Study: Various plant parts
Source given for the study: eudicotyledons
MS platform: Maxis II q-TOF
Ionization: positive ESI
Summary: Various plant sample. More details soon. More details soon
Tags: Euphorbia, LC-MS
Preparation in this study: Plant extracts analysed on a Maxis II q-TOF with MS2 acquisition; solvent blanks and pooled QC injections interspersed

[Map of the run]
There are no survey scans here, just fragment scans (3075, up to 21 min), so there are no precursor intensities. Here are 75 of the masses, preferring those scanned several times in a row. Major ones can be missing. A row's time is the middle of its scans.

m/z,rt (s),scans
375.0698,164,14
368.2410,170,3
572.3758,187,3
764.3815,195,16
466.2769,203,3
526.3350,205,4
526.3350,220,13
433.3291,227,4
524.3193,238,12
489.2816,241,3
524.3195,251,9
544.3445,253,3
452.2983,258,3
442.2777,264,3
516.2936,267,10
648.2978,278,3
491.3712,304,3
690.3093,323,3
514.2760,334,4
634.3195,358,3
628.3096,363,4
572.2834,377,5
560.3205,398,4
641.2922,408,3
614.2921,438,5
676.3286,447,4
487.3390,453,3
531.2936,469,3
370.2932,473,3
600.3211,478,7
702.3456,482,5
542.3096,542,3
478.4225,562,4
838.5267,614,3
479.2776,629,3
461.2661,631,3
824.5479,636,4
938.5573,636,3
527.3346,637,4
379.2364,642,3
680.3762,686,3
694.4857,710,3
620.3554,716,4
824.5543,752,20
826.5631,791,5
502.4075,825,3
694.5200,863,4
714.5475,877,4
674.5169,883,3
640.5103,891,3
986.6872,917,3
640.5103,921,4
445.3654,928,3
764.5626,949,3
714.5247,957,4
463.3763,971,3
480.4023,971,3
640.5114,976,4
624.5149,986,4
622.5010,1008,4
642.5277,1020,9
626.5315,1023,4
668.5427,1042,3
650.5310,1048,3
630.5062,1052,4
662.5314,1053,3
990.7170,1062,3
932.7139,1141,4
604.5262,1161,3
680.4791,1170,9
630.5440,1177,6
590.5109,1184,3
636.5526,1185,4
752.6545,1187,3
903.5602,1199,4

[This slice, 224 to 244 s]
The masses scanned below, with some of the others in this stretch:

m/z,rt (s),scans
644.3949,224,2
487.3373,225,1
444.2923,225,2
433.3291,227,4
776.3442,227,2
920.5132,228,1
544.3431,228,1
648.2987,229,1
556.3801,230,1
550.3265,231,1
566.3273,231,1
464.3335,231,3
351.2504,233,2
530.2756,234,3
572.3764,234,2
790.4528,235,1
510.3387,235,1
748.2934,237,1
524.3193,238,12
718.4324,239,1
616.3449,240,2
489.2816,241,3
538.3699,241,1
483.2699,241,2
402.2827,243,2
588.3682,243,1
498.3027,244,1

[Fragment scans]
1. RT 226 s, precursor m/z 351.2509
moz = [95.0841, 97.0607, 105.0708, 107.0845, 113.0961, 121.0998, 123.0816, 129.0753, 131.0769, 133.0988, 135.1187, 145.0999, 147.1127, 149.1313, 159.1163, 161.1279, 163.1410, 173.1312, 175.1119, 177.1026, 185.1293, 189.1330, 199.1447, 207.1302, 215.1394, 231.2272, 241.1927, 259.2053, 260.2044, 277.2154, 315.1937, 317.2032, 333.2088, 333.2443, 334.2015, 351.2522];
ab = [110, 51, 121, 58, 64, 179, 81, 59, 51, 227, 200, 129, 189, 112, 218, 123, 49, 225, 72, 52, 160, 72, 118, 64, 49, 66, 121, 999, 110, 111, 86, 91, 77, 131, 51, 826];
Tentatively the lipid MG 18:4 (C21H34O4, [M+H]+).
Peak assignments:
107.0845: C8H11+
113.0961: C7H13O+
149.1313: C11H17+
173.1312: C13H17+ loss of C8H18O4
175.1119: C12H15O+ loss of C9H20O3
259.2053: C18H27O+ loss of C3H8O3
277.2154: C18H29O2+ loss of C3H6O2
351.2522: C21H35O4+ precursor

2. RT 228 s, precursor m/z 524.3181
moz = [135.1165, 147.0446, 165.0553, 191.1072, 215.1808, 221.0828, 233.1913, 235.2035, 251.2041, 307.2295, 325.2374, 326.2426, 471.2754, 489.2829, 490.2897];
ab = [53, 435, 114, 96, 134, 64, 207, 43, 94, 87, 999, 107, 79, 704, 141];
C28H46NO8+; most likely C28H42O8 as [M+NH4]+. No structure assigned.
Peak assignments:
147.0446: C9H7O2+
191.1072: C12H15O2+
235.2035: C16H27O+
325.2374: C19H33O4+ loss of C9H13NO4
471.2754: C28H39O6+ loss of 2 H2O + NH3
489.2829: C28H41O7+ loss of H2O + NH3
490.2897: C28H42O7+•

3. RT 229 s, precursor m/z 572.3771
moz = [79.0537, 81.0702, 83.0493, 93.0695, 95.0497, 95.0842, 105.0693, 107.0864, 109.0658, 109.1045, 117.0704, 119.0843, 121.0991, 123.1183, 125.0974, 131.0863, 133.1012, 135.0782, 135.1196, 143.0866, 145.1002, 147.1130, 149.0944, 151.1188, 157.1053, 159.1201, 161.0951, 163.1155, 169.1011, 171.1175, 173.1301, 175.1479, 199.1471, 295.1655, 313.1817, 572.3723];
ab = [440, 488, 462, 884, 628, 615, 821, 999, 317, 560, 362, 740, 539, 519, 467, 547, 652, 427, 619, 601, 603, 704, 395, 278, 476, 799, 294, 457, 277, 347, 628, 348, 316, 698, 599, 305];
Best ion formula, uncertain: C30H54NO9+. A better scan would help confirm this.

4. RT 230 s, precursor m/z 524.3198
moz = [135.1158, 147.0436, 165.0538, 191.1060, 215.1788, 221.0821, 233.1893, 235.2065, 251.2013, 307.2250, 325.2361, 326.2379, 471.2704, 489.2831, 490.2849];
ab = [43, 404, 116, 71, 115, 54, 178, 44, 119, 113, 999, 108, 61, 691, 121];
C28H46NO8+; most likely C28H42O8 as [M+NH4]+. No structure assigned.
Peak assignments:
147.0436: C9H7O2+
165.0538: C9H9O3+
191.1060: C12H15O2+
215.1788: C16H23+
233.1893: C16H25O+
251.2013: C16H27O2+
307.2250: C19H31O3+
325.2361: C19H33O4+ loss of C9H13NO4
471.2704: C28H39O6+ loss of 2 H2O + NH3
489.2831: C28H41O7+ loss of H2O + NH3

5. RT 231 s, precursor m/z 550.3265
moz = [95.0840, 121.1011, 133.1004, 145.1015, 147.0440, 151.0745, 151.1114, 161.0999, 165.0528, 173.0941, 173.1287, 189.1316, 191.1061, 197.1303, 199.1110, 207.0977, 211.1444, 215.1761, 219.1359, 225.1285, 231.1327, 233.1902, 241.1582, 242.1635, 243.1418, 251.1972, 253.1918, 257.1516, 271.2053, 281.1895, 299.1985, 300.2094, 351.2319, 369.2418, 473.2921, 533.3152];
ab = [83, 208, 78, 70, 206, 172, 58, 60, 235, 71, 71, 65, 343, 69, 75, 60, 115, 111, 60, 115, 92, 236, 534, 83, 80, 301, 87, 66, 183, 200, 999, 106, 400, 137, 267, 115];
Unknown.

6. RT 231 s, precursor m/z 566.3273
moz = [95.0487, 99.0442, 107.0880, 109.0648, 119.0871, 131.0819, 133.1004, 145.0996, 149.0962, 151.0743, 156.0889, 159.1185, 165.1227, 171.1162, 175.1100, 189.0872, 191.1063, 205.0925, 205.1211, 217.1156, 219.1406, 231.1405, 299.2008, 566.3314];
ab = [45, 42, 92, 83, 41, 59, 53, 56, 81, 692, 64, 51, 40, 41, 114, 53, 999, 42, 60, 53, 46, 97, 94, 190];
Best ion formula, uncertain: C28H49NNaO9+. This ion alone may not settle the call.
Peak assignments:
95.0487: C6H7O+
99.0442: C5H7O2+
109.0648: C7H9O+
149.0962: C10H13O+
151.0743: C9H11O2+
171.1162: C13H15+
189.0872: C10H14NaO2+
191.1063: C12H15O2+
205.1211: C13H17O2+
299.2008: C20H27O2+
566.3314: C28H49NNaO9+ precursor

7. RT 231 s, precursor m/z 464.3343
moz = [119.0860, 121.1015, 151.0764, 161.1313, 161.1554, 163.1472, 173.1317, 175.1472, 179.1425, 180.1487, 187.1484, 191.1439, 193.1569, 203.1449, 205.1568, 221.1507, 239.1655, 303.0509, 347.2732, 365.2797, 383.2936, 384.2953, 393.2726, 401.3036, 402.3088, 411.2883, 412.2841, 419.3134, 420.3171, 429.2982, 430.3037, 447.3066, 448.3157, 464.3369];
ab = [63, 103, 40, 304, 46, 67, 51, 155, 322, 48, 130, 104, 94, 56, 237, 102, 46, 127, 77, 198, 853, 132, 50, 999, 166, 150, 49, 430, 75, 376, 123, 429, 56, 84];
C27H46NO5+; most likely C27H42O5 as [M+NH4]+. No structure assigned.
Peak assignments:
119.0860: C9H11+
163.1472: C12H19+
173.1317: C13H17+
175.1472: C13H19+
179.1425: C12H19O+
187.1484: C14H19+
193.1569: C13H21O+
347.2732: C26H35+
383.2936: C26H39O2+
401.3036: C26H41O3+ loss of CH5NO2
411.2883: C27H39O3+ loss of 2 H2O + NH3
412.2841: C26H38NO3+
419.3134: C26H43O4+ loss of CH3NO
429.2982: C27H41O4+ loss of H2O + NH3
447.3066: C27H43O5+ loss of NH3
464.3369: C27H46NO5+ precursor

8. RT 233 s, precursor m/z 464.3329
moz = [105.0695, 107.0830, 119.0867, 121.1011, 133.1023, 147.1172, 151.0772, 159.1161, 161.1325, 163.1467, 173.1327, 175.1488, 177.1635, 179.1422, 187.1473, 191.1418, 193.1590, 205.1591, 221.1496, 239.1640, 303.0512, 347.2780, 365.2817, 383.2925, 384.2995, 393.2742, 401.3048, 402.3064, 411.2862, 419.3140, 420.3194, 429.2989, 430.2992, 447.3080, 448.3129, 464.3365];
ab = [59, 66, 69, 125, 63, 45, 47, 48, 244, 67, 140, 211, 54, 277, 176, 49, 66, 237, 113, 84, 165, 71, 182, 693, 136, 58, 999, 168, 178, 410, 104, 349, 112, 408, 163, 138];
The ion is C27H46NO5+.
Peak assignments:
105.0695: C8H9+
163.1467: C12H19+
173.1327: C13H17+
177.1635: C13H21+
179.1422: C12H19O+
187.1473: C14H19+
191.1418: C13H19O+
193.1590: C13H21O+
205.1591: C14H21O+
239.1640: C14H23O3+
347.2780: C19H39O5+ loss of C8H7N
365.2817: C26H37O+
383.2925: C26H39O2+
384.2995: C26H40O2+•
401.3048: C26H41O3+ loss of CH5NO2
411.2862: C27H39O3+ loss of 2 H2O + NH3
419.3140: C26H43O4+ loss of CH3NO
429.2989: C27H41O4+ loss of H2O + NH3
447.3080: C27H43O5+ loss of NH3
464.3365: C27H46NO5+ precursor

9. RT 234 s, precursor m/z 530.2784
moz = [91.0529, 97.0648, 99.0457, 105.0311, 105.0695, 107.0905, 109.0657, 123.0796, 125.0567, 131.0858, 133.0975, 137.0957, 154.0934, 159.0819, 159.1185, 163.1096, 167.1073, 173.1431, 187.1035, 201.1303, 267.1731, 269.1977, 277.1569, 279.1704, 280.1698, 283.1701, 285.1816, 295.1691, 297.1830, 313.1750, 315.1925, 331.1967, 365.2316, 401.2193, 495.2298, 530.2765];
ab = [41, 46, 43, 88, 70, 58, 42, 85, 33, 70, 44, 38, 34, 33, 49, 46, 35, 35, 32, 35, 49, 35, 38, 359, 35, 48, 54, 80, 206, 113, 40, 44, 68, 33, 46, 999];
By mass alone: 131.0858 C10H11+, 105.0695 C8H9+, 97.0648 C6H9O+.

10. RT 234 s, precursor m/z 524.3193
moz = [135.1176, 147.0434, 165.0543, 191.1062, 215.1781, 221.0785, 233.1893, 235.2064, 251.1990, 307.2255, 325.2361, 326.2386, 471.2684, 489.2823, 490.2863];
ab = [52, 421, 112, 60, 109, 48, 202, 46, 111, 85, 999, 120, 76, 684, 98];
C28H46NO8+; most likely C28H42O8 as [M+NH4]+. No structure assigned.
Peak assignments:
147.0434: C9H7O2+
165.0543: C9H9O3+
191.1062: C12H15O2+
215.1781: C16H23+
233.1893: C16H25O+
235.2064: C16H27O+
251.1990: C16H27O2+
307.2255: C19H31O3+
325.2361: C19H33O4+ loss of C9H13NO4
489.2823: C28H41O7+ loss of H2O + NH3

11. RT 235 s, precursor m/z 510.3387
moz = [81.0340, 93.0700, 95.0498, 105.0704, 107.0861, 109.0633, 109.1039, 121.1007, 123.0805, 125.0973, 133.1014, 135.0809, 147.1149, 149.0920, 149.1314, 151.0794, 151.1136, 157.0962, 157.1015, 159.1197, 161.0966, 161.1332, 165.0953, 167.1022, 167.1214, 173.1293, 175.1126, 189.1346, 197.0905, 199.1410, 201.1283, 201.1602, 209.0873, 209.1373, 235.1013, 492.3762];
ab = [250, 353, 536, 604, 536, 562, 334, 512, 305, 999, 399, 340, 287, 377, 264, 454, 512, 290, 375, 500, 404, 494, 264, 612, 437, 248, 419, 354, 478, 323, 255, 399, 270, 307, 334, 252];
By mass alone: 157.1015 C12H13+, 149.1314 C11H17+, 135.0809 C9H11O+, 123.0805 C8H11O+, 107.0861 C8H11+, 105.0704 C8H9+, 95.0498 C6H7O+, 93.0700 C7H9+, 81.0340 C5H5O+.

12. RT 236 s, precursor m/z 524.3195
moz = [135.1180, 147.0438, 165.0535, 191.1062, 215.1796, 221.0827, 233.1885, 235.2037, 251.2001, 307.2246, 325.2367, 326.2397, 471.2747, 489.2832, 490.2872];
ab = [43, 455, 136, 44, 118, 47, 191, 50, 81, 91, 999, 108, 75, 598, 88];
C28H46NO8+; most likely C28H42O8 as [M+NH4]+. No structure assigned.
Peak assignments:
147.0438: C9H7O2+
165.0535: C9H9O3+
191.1062: C12H15O2+
215.1796: C16H23+
233.1885: C16H25O+
235.2037: C16H27O+
251.2001: C16H27O2+
307.2246: C19H31O3+
325.2367: C19H33O4+ loss of C9H13NO4
471.2747: C28H39O6+ loss of 2 H2O + NH3
489.2832: C28H41O7+ loss of H2O + NH3

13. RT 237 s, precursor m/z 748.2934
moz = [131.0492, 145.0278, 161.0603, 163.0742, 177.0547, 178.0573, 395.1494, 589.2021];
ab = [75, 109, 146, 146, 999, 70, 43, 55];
C40H46NO13+; most likely C40H42O13 as [M+NH4]+. No structure assigned.
Structure candidates for C40H42O13 [M+NH4]+, most likely first:
49% Erythro-carolignan E, COc1cc(C=CC(=O)OCCCc2ccc(OC(COC(=O)C=Cc3ccc(O)c(OC)c3)C(O)c3ccc(O)c(OC)c3)c(OC)c2)ccc1O
4% COc1ccc(C(O)C(COC(=O)C=Cc2ccc(O)c(OC)c2)Oc2ccc(CCCOC(=O)C=Cc3ccc(O)c(OC)c3)cc2OC)cc1O
47% not listed
Peak assignments:
131.0492: C9H7O+
145.0278: C9H5O2+
161.0603: C10H9O2+
163.0742: C10H11O2+
177.0547: C10H9O3+
395.1494: C23H23O6+
589.2021: C33H33O10+ loss of C7H13NO3

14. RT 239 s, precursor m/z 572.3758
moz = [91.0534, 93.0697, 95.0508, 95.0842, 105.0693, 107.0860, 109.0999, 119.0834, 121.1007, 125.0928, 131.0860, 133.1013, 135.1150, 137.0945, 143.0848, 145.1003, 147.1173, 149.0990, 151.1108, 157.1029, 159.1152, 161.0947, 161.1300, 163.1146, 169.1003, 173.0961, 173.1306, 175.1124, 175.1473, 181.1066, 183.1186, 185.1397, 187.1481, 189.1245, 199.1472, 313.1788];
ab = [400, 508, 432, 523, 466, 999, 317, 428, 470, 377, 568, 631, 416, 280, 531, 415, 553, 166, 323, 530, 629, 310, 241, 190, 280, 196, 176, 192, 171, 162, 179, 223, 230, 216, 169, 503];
The ion is C30H54NO9+.
Peak assignments:
91.0534: C7H7+
93.0697: C7H9+
105.0693: C8H9+
107.0860: C8H11+
131.0860: C10H11+
143.0848: C11H11+
151.1108: C10H15O+
161.0947: C11H13O+
169.1003: C13H13+
173.0961: C12H13O+
175.1473: C13H19+
181.1066: C7H17O5+
187.1481: C14H19+
199.1472: C15H19+
313.1788: C20H25O3+

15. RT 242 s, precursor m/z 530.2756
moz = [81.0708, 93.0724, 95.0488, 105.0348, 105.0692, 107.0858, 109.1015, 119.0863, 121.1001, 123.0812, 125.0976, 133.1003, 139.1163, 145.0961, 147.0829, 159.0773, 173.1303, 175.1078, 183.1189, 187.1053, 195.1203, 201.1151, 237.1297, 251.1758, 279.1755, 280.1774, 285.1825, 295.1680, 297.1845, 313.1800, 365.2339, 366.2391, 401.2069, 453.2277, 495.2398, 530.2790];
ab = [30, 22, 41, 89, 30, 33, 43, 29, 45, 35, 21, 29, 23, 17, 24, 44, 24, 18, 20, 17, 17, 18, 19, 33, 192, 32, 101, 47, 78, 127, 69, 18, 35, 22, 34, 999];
Losses from the precursor: H2O + NH3 to 495.2398. By mass alone: 109.1015 C8H13+, 107.0858 C8H11+, 105.0692 C8H9+.

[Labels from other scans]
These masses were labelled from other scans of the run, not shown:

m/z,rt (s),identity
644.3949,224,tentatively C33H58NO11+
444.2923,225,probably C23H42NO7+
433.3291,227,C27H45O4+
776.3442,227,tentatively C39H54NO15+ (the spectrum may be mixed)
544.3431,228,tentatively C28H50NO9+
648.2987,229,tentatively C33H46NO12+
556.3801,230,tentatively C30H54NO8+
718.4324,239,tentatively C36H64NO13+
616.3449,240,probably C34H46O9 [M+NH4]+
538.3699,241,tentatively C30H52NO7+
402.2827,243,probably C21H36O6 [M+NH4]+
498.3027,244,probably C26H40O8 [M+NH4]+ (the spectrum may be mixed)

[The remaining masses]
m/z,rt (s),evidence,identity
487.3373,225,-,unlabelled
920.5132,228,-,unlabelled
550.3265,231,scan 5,unlabelled
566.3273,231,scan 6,tentatively C28H49NNaO9+
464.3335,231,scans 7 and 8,probably C27H42O5 [M+NH4]+
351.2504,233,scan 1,"tentatively MG 18:4, C21H34O4 [M+H]+"
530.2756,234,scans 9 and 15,unlabelled
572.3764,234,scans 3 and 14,tentatively C30H54NO9+
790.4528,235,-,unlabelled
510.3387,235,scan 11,unlabelled
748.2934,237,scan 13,probably C40H42O13 [M+NH4]+
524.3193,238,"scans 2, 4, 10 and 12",probably C28H42O8 [M+NH4]+
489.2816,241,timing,probably [M+H-H2O]+ of the molecule that gives 524.3193 (C28H42O8)
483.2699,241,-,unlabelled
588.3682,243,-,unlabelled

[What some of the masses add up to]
- At 238 s, 2 masses probably come from one molecule, C28H42O8: 524.3193 [M+NH4]+ and 489.2816 [M+H-H2O]+.